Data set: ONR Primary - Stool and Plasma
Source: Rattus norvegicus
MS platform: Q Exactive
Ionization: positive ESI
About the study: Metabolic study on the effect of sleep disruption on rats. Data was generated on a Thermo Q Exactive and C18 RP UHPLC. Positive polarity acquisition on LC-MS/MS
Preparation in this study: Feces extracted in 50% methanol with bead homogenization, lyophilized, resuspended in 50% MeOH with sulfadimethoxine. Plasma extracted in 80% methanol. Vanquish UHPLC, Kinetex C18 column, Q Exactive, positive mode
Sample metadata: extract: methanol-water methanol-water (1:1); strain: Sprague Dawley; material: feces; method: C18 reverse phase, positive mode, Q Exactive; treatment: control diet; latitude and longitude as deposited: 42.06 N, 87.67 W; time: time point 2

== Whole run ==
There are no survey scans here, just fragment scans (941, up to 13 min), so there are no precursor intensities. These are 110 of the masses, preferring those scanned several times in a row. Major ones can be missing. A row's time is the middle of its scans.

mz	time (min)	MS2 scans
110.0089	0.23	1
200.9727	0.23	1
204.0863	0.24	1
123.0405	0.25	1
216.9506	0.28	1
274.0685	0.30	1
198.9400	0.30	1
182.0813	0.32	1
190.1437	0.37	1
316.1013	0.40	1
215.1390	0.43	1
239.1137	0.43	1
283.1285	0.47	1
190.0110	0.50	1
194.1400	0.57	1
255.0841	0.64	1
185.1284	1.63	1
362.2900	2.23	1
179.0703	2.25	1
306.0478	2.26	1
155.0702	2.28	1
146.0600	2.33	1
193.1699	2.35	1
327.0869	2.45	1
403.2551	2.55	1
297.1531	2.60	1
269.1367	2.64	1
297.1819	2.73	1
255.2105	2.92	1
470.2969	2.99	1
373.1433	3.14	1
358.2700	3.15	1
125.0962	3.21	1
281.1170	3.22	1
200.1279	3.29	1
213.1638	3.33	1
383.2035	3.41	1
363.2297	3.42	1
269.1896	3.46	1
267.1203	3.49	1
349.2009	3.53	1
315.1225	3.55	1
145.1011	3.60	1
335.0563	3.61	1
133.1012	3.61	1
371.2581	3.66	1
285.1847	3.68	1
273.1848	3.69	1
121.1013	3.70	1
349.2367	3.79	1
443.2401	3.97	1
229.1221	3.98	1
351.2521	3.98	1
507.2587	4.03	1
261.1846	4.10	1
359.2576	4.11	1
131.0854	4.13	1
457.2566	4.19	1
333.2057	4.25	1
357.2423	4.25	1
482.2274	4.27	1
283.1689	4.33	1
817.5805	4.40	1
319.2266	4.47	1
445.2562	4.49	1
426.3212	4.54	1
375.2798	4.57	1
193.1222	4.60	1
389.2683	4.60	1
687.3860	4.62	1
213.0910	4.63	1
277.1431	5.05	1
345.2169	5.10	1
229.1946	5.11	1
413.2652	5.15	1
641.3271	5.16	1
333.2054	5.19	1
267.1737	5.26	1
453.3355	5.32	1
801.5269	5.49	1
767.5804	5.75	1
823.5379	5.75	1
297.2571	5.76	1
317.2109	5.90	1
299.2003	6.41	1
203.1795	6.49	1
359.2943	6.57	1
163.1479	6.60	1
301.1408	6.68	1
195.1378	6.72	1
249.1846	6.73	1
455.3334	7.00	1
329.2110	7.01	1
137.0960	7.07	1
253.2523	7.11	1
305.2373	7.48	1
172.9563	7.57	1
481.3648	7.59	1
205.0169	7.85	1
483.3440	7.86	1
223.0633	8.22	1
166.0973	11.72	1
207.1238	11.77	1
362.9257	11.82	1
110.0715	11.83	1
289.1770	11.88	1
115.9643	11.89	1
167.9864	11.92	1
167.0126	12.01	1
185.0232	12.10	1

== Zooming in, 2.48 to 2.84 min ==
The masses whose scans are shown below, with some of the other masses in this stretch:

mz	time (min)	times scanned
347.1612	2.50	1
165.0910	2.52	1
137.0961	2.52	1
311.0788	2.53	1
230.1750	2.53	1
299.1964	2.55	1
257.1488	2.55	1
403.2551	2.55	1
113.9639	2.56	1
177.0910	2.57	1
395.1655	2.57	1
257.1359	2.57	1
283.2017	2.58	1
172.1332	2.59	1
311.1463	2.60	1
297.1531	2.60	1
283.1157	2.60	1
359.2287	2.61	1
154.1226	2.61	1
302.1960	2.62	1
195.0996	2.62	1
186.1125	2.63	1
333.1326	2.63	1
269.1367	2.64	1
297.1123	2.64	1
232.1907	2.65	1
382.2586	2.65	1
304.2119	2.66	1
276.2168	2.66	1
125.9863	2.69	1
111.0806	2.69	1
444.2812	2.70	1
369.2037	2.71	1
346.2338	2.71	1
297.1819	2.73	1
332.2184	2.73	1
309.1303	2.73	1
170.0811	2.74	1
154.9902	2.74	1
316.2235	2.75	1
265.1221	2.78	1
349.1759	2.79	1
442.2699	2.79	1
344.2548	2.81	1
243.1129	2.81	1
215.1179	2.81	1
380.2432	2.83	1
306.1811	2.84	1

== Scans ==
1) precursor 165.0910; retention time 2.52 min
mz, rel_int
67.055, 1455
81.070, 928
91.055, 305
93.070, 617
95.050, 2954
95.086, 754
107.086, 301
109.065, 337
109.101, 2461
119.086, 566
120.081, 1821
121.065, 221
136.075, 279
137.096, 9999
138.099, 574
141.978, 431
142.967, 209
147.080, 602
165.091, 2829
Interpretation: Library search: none. Tentative formulas, best first: C10H13O2+, score 0.93. If C10H13O2+: fragment formulas: 147.080 C10H11O+, 137.096 C9H13O+, 119.086 C9H11+, 109.101 C8H13+, 95.086 C7H11+, 95.050 C6H7O+, 93.070 C7H9+, 81.070 C6H9+, 67.055 C5H7+. Losses from the precursor: CO to 137.096.

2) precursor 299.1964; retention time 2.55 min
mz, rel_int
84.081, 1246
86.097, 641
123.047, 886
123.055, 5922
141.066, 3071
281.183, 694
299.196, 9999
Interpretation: Tentative composition C15H27N2O4+. Estimated probability 0.50.
Peaks: 299.196 C15H27N2O4+ precursor; 141.066 C6H9N2O2+; 123.055 C6H7N2O+; 86.097 C5H12N+; 84.081 C5H10N+

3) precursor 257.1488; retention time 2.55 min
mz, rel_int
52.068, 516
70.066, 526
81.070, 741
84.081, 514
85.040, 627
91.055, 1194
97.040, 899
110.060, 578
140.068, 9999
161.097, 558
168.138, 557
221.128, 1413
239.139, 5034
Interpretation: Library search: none. Formula: undetermined. Losses from the precursor: H2O to 239.139, 2 H2O to 221.128. Fragments with one fitting formula: 110.060 C6H8NO+, 91.055 C7H7+, 84.081 C5H10N+, 81.070 C6H9+.

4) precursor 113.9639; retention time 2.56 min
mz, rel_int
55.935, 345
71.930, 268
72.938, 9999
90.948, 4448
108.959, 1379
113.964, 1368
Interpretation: Probably not a sample metabolite as such: iron adduct ion, FeC2H4NO+. Estimated probability 0.97.

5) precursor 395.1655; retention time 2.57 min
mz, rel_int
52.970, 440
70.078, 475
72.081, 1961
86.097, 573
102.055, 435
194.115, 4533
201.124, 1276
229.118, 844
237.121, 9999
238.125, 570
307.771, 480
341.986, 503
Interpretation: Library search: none. Tentative formulas, best first: C15H27N2O10+, score 0.49. Fragments with one fitting formula: 86.097 C5H12N+.

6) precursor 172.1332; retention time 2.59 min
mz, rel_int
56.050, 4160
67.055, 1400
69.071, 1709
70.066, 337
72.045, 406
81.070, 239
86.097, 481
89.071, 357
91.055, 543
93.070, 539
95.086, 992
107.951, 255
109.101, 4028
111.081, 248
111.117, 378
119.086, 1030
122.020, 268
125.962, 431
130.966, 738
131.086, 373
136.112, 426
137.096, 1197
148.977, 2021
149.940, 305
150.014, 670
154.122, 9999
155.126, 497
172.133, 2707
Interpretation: Ion C9H18NO2+, likely [M+H]+ of C9H17NO2; structure open. Estimated probability 0.74.
Peaks: 172.133 C9H18NO2+ precursor; 154.122 C9H16NO+ loss of H2O; 137.096 C9H13O+ loss of H2O + NH3; 136.112 C9H14N+ loss of 2 H2O; 119.086 C9H11+ loss of 2 H2O + NH3; 109.101 C8H13+ loss of CH5NO2; 95.086 C7H11+ loss of C2H7NO2; 93.070 C7H9+; 91.055 C7H7+; 86.097 C5H12N+ loss of C4H6O2; 72.045 C3H6NO+; 69.071 C5H9+; 67.055 C5H7+; 56.050 C3H6N+

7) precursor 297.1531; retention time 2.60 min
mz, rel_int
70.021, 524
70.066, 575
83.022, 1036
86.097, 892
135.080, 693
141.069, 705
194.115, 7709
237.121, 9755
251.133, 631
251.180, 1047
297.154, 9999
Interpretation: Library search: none. Tentative formulas, best first: C11H22N4NaO4+, score 0.10. Fragments with one fitting formula: 135.080 C9H11O+, 86.097 C5H12N+.

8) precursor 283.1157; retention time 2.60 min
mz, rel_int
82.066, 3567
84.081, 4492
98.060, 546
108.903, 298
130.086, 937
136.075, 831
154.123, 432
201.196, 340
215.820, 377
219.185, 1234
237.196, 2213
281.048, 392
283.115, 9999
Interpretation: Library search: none. Formula: undetermined. Fragments with one fitting formula: 136.075 C8H10NO+, 130.086 C6H12NO2+, 98.060 C5H8NO+, 84.081 C5H10N+, 82.066 C5H8N+. Often a marker: 136.075 (tyrosine immonium), 84.081 (lysine or pipecolate immonium); isomers are possible.

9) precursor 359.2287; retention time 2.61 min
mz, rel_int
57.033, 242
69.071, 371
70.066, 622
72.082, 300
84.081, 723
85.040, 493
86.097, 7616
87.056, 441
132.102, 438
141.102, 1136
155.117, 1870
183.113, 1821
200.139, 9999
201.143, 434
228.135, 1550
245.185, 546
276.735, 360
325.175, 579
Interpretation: [M+H]+ of C16H30N4O5; a weak lead is Asn-Leu-Ile, CCC(C)C(NC(=O)C(CC(C)C)NC(=O)C(N)CC(N)=O)C(=O)O or something close to it. Estimated probability 0.52. Class: Polypeptides.
Peaks: 245.185 C12H25N2O3+; 228.135 C10H18N3O3+; 200.139 C9H18N3O2+; 183.113 C9H15N2O2+; 155.117 C8H15N2O+; 141.102 C7H13N2O+; 132.102 C6H14NO2+; 87.056 C3H7N2O+; 86.097 C5H12N+; 85.040 C3H5N2O+; 84.081 C5H10N+; 70.066 C4H8N+

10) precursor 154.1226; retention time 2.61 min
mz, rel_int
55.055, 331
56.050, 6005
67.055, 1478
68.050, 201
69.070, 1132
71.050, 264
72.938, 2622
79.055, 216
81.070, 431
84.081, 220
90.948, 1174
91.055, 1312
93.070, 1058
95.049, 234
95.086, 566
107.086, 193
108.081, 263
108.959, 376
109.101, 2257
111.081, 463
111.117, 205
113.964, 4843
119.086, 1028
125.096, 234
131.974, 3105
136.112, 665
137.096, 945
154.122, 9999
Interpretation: Comes out with scan 6, and together they fit one molecule, C9H17NO2, as [M+H]+ there and [M+H-H2O]+ here. [M+H-H2O]+ of C9H17NO2, probably gabapentin, NCC1(CC(=O)O)CCCCC1. Estimated probability 0.80.
Chance of each structure for C9H17NO2 [M+H-H2O]+: gabapentin, NCC1(CC(=O)O)CCCCC1 0.80; none of these 0.20
Peaks: 154.122 C9H16NO+ precursor; 137.096 C9H13O+ loss of NH3; 136.112 C9H14N+ loss of H2O; 119.086 C9H11+ loss of H2O + NH3; 111.081 C7H11O+ loss of C2H5N; 109.101 C8H13+ loss of CH3NO; 108.081 C7H10N+ loss of C2H6O; 95.086 C7H11+ loss of C2H5NO; 93.070 C7H9+ loss of C2H7NO; 91.055 C7H7+; 81.070 C6H9+ loss of C3H7NO; 71.050 C4H7O+ loss of C5H9N; 69.070 C5H9+ loss of C4H7NO; 67.055 C5H7+ loss of C4H9NO; 56.050 C3H6N+ loss of C6H10O; 55.055 C4H7+ loss of C5H9NO

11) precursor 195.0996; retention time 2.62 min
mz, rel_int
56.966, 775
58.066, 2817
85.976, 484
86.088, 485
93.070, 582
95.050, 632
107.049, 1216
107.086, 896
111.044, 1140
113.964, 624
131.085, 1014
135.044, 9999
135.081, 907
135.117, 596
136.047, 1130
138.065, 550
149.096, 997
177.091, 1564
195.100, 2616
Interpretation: Ion C11H15O3+, likely [M+H]+ of C11H14O3; structure open. Estimated probability 0.74.
Peaks: 195.100 C11H15O3+ precursor; 177.091 C11H13O2+ loss of H2O; 149.096 C10H13O+ loss of CH2O2; 135.081 C9H11O+ loss of C2H4O2; 135.044 C8H7O2+ loss of C3H8O; 131.085 C10H11+ loss of CH2O2 + H2O; 111.044 C6H7O2+ loss of C5H8O; 107.086 C8H11+ loss of C3H4O3; 107.049 C7H7O+ loss of C4H8O2; 95.050 C6H7O+; 93.070 C7H9+

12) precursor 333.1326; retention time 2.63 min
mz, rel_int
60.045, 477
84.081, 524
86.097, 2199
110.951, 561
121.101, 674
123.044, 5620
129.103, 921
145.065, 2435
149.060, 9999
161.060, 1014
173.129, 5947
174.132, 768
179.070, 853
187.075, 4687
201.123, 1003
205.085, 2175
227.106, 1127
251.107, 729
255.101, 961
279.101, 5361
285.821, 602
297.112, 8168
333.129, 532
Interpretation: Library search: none. Formula: undetermined. Losses from the precursor: 2 H2O to 297.112, 3 H2O to 279.101, C6H10O4 to 187.075. Fragments with one fitting formula: 173.129 C8H17N2O2+, 129.103 C6H13N2O+, 123.044 C7H7O2+, 121.101 C9H13+, 86.097 C5H12N+, 84.081 C5H10N+. Often a marker: 86.097 (leucine or isoleucine immonium); isomers are possible.

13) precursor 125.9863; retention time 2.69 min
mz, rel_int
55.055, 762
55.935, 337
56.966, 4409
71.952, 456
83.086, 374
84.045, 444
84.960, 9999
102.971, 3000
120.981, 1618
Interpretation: Probably not a sample metabolite as such: calcium adduct ion, CaC3H4NO2+. Estimated probability 0.65.

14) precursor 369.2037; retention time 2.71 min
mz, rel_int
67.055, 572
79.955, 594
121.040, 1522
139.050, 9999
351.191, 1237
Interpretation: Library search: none. Tentative formulas, best first: C19H25N6O2+, score 0.39. Fragments with one fitting formula: 139.050 C6H7N2O2+.

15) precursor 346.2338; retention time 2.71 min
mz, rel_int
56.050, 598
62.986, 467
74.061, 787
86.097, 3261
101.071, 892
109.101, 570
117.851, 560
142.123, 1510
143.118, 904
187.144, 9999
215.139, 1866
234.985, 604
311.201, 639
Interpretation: [M+H]+ of C16H31N3O5; a weak lead is Thr-Ile-Leu, CCC(C)C(NC(=O)C(N)C(C)O)C(=O)NC(CC(C)C)C(=O)O or something close to it. Estimated probability 0.51. Class: Polypeptides.
Chance of each structure for C16H31N3O5 [M+H]+: Thr-Ile-Leu, CCC(C)C(NC(=O)C(N)C(C)O)C(=O)NC(CC(C)C)C(=O)O 0.09; Thr-Ile-Ile, CCC(C)C(NC(=O)C(NC(=O)C(N)C(C)O)C(C)CC)C(=O)O 0.05; Thr-Leu-Leu, CC(C)CC(NC(=O)C(CC(C)C)NC(=O)C(N)C(C)O)C(=O)O 0.05; Thr-Leu-Ile, CCC(C)C(NC(=O)C(CC(C)C)NC(=O)C(N)C(C)O)C(=O)O 0.04; none of these 0.77
Peaks: 215.139 C10H19N2O3+; 187.144 C9H19N2O2+; 143.118 C7H15N2O+; 142.123 C8H16NO+; 109.101 C8H13+; 101.071 C4H9N2O+; 86.097 C5H12N+; 74.061 C3H8NO+; 56.050 C3H6N+

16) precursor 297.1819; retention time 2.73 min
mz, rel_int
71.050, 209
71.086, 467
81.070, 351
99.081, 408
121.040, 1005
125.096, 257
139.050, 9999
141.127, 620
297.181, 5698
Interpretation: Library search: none. Formula: undetermined. Fragments with one fitting formula: 141.127 C9H17O+, 139.050 C6H7N2O2+.

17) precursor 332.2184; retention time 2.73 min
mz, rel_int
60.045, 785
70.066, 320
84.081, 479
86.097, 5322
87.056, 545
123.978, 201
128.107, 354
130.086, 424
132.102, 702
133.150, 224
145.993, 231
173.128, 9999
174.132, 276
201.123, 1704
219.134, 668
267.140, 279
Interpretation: Ion C15H30N3O5+, likely [M+H]+ of C15H29N3O5; structure open. Estimated probability 0.98. Class: Carboxylic acids and derivatives.
Chance of each structure for C15H29N3O5 [M+H]+: Ser-Ile-Ile, CCC(C)C(NC(=O)C(NC(=O)C(N)CO)C(C)CC)C(=O)O 0.16; Ser-Ile-Leu, CCC(C)C(NC(=O)C(N)CO)C(=O)NC(CC(C)C)C(=O)O 0.10; Ser-Leu-Leu, CC(C)CC(NC(=O)C(CC(C)C)NC(=O)C(N)CO)C(=O)O 0.04; Ser-Leu-Ile, CCC(C)C(NC(=O)C(CC(C)C)NC(=O)C(N)CO)C(=O)O 0.04; none of these 0.66
Peaks: 219.134 C9H19N2O4+; 201.123 C9H17N2O3+; 173.128 C8H17N2O2+; 132.102 C6H14NO2+; 130.086 C6H12NO2+; 87.056 C3H7N2O+; 86.097 C5H12N+; 84.081 C5H10N+; 60.045 C2H6NO+

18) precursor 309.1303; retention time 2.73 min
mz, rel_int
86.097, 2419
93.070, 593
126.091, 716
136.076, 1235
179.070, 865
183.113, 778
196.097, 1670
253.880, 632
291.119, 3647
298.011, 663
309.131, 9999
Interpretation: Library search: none. Formula: undetermined. Losses from the precursor: H2O to 291.119. Fragments with one fitting formula: 136.076 C8H10NO+, 126.091 C7H12NO+, 93.070 C7H9+, 86.097 C5H12N+. Often a marker: 136.076 (tyrosine immonium), 86.097 (leucine or isoleucine immonium); isomers are possible.

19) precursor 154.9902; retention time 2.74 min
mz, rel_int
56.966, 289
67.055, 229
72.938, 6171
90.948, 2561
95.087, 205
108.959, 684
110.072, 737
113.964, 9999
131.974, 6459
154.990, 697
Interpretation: Likely inorganic or metal-containing ion. Estimated probability 0.80.

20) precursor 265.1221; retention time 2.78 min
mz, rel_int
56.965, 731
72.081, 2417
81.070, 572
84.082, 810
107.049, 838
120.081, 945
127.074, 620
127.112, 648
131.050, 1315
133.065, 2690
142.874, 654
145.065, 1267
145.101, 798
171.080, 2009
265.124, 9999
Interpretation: Possibly a dimer of the ion at 133.065. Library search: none. Formula: undetermined. Fragments with one fitting formula: 145.101 C11H13+, 127.112 C8H15O+, 120.081 C8H10N+, 107.049 C7H7O+, 81.070 C6H9+, 72.081 C4H10N+. Often a marker: 120.081 (phenylalanine immonium); isomers are possible.

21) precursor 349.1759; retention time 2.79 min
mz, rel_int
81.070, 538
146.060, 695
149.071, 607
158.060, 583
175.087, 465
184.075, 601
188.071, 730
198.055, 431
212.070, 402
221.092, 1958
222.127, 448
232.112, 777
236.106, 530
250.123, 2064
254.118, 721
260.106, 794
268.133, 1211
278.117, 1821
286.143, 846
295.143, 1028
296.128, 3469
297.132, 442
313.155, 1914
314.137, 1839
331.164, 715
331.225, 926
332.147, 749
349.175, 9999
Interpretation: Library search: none. Tentative formulas, best first: C18H25N2O5+, score 0.89. The first would be C18H24N2O5 as [M+H]+. If C18H25N2O5+: assigned product ions: 313.155 C18H21N2O3+, 296.128 C18H18NO3+, 278.117 C18H16NO2+, 268.133 C17H18NO2+, 254.118 C16H16NO2+, 250.123 C17H16NO+, 232.112 C17H14N+, 222.127 C16H16N+, 221.092 C11H13N2O3+, 188.071 C11H10NO2+, 184.075 C12H10NO+, 175.087 C10H11N2O+, 158.060 C10H8NO+, 149.071 C8H9N2O+, 146.060 C9H8NO+, 81.070 C6H9+. Losses from the precursor: 2 H2O to 313.155.

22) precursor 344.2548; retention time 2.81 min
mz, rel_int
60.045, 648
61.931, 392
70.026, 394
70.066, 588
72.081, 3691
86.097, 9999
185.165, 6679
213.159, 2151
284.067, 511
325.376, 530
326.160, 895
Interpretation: Ion C17H34N3O4+, likely [M+H]+ of C17H33N3O4; structure open. Estimated probability 0.97. Class: Polypeptides.
Chance of each structure for C17H33N3O4 [M+H]+: Val-Ile-Ile, CCC(C)C(NC(=O)C(NC(=O)C(N)C(C)C)C(C)CC)C(=O)O 0.06; Val-Ile-Leu, CCC(C)C(NC(=O)C(N)C(C)C)C(=O)NC(CC(C)C)C(=O)O 0.04; Val-Leu-Ile, CCC(C)C(NC(=O)C(CC(C)C)NC(=O)C(N)C(C)C)C(=O)O 0.03; none of these 0.87
Peaks: 213.159 C11H21N2O2+; 185.165 C10H21N2O+; 86.097 C5H12N+; 72.081 C4H10N+; 70.066 C4H8N+; 60.045 C2H6NO+

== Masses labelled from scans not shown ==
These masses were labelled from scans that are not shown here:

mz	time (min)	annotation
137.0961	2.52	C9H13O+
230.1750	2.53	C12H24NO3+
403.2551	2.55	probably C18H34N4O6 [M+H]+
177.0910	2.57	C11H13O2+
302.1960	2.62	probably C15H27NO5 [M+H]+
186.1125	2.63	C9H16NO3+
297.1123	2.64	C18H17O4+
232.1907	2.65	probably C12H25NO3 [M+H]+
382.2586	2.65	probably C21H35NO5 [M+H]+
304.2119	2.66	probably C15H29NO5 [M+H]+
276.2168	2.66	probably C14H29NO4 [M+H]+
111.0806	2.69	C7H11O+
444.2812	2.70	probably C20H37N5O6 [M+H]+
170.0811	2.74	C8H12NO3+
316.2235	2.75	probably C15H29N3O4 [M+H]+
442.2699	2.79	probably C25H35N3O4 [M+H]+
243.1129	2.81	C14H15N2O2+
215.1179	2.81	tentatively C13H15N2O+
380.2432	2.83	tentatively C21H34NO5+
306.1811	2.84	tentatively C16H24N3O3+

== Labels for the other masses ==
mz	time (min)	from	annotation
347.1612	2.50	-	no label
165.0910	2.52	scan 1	no label
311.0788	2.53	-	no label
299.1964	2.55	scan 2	tentatively C15H27N2O4+
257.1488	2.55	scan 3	no label
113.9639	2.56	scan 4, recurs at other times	probably an iron adduct ion (perhaps background, or a peak's tail)
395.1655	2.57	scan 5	no label
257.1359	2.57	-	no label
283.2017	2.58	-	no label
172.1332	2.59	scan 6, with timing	probably [M+H]+ of the molecule that gives 154.1226 (likely gabapentin)
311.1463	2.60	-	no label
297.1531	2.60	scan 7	no label
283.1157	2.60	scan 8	no label
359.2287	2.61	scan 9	tentatively Asn-Leu-Ile or an isomer, C16H30N4O5 [M+H]+
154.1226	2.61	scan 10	likely gabapentin, C9H17NO2 [M+H-H2O]+
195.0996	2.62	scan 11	probably C11H14O3 [M+H]+
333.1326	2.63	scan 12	no label
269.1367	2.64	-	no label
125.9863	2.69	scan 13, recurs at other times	probably a calcium adduct ion (perhaps background, or a peak's tail)
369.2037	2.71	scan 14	no label
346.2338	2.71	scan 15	tentatively Thr-Ile-Leu or an isomer, C16H31N3O5 [M+H]+
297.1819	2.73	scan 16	no label
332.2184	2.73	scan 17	probably C15H29N3O5 [M+H]+
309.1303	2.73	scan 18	no label
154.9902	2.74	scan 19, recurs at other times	probably an inorganic or metal-containing ion (perhaps background, or a peak's tail)
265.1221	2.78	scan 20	no label
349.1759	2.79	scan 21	no label
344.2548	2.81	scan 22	probably C17H33N3O4 [M+H]+

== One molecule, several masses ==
- At 2.61 min, 2 masses probably come from one molecule, likely gabapentin (C9H17NO2): 154.1226 [M+H-H2O]+ and 172.1332 [M+H]+.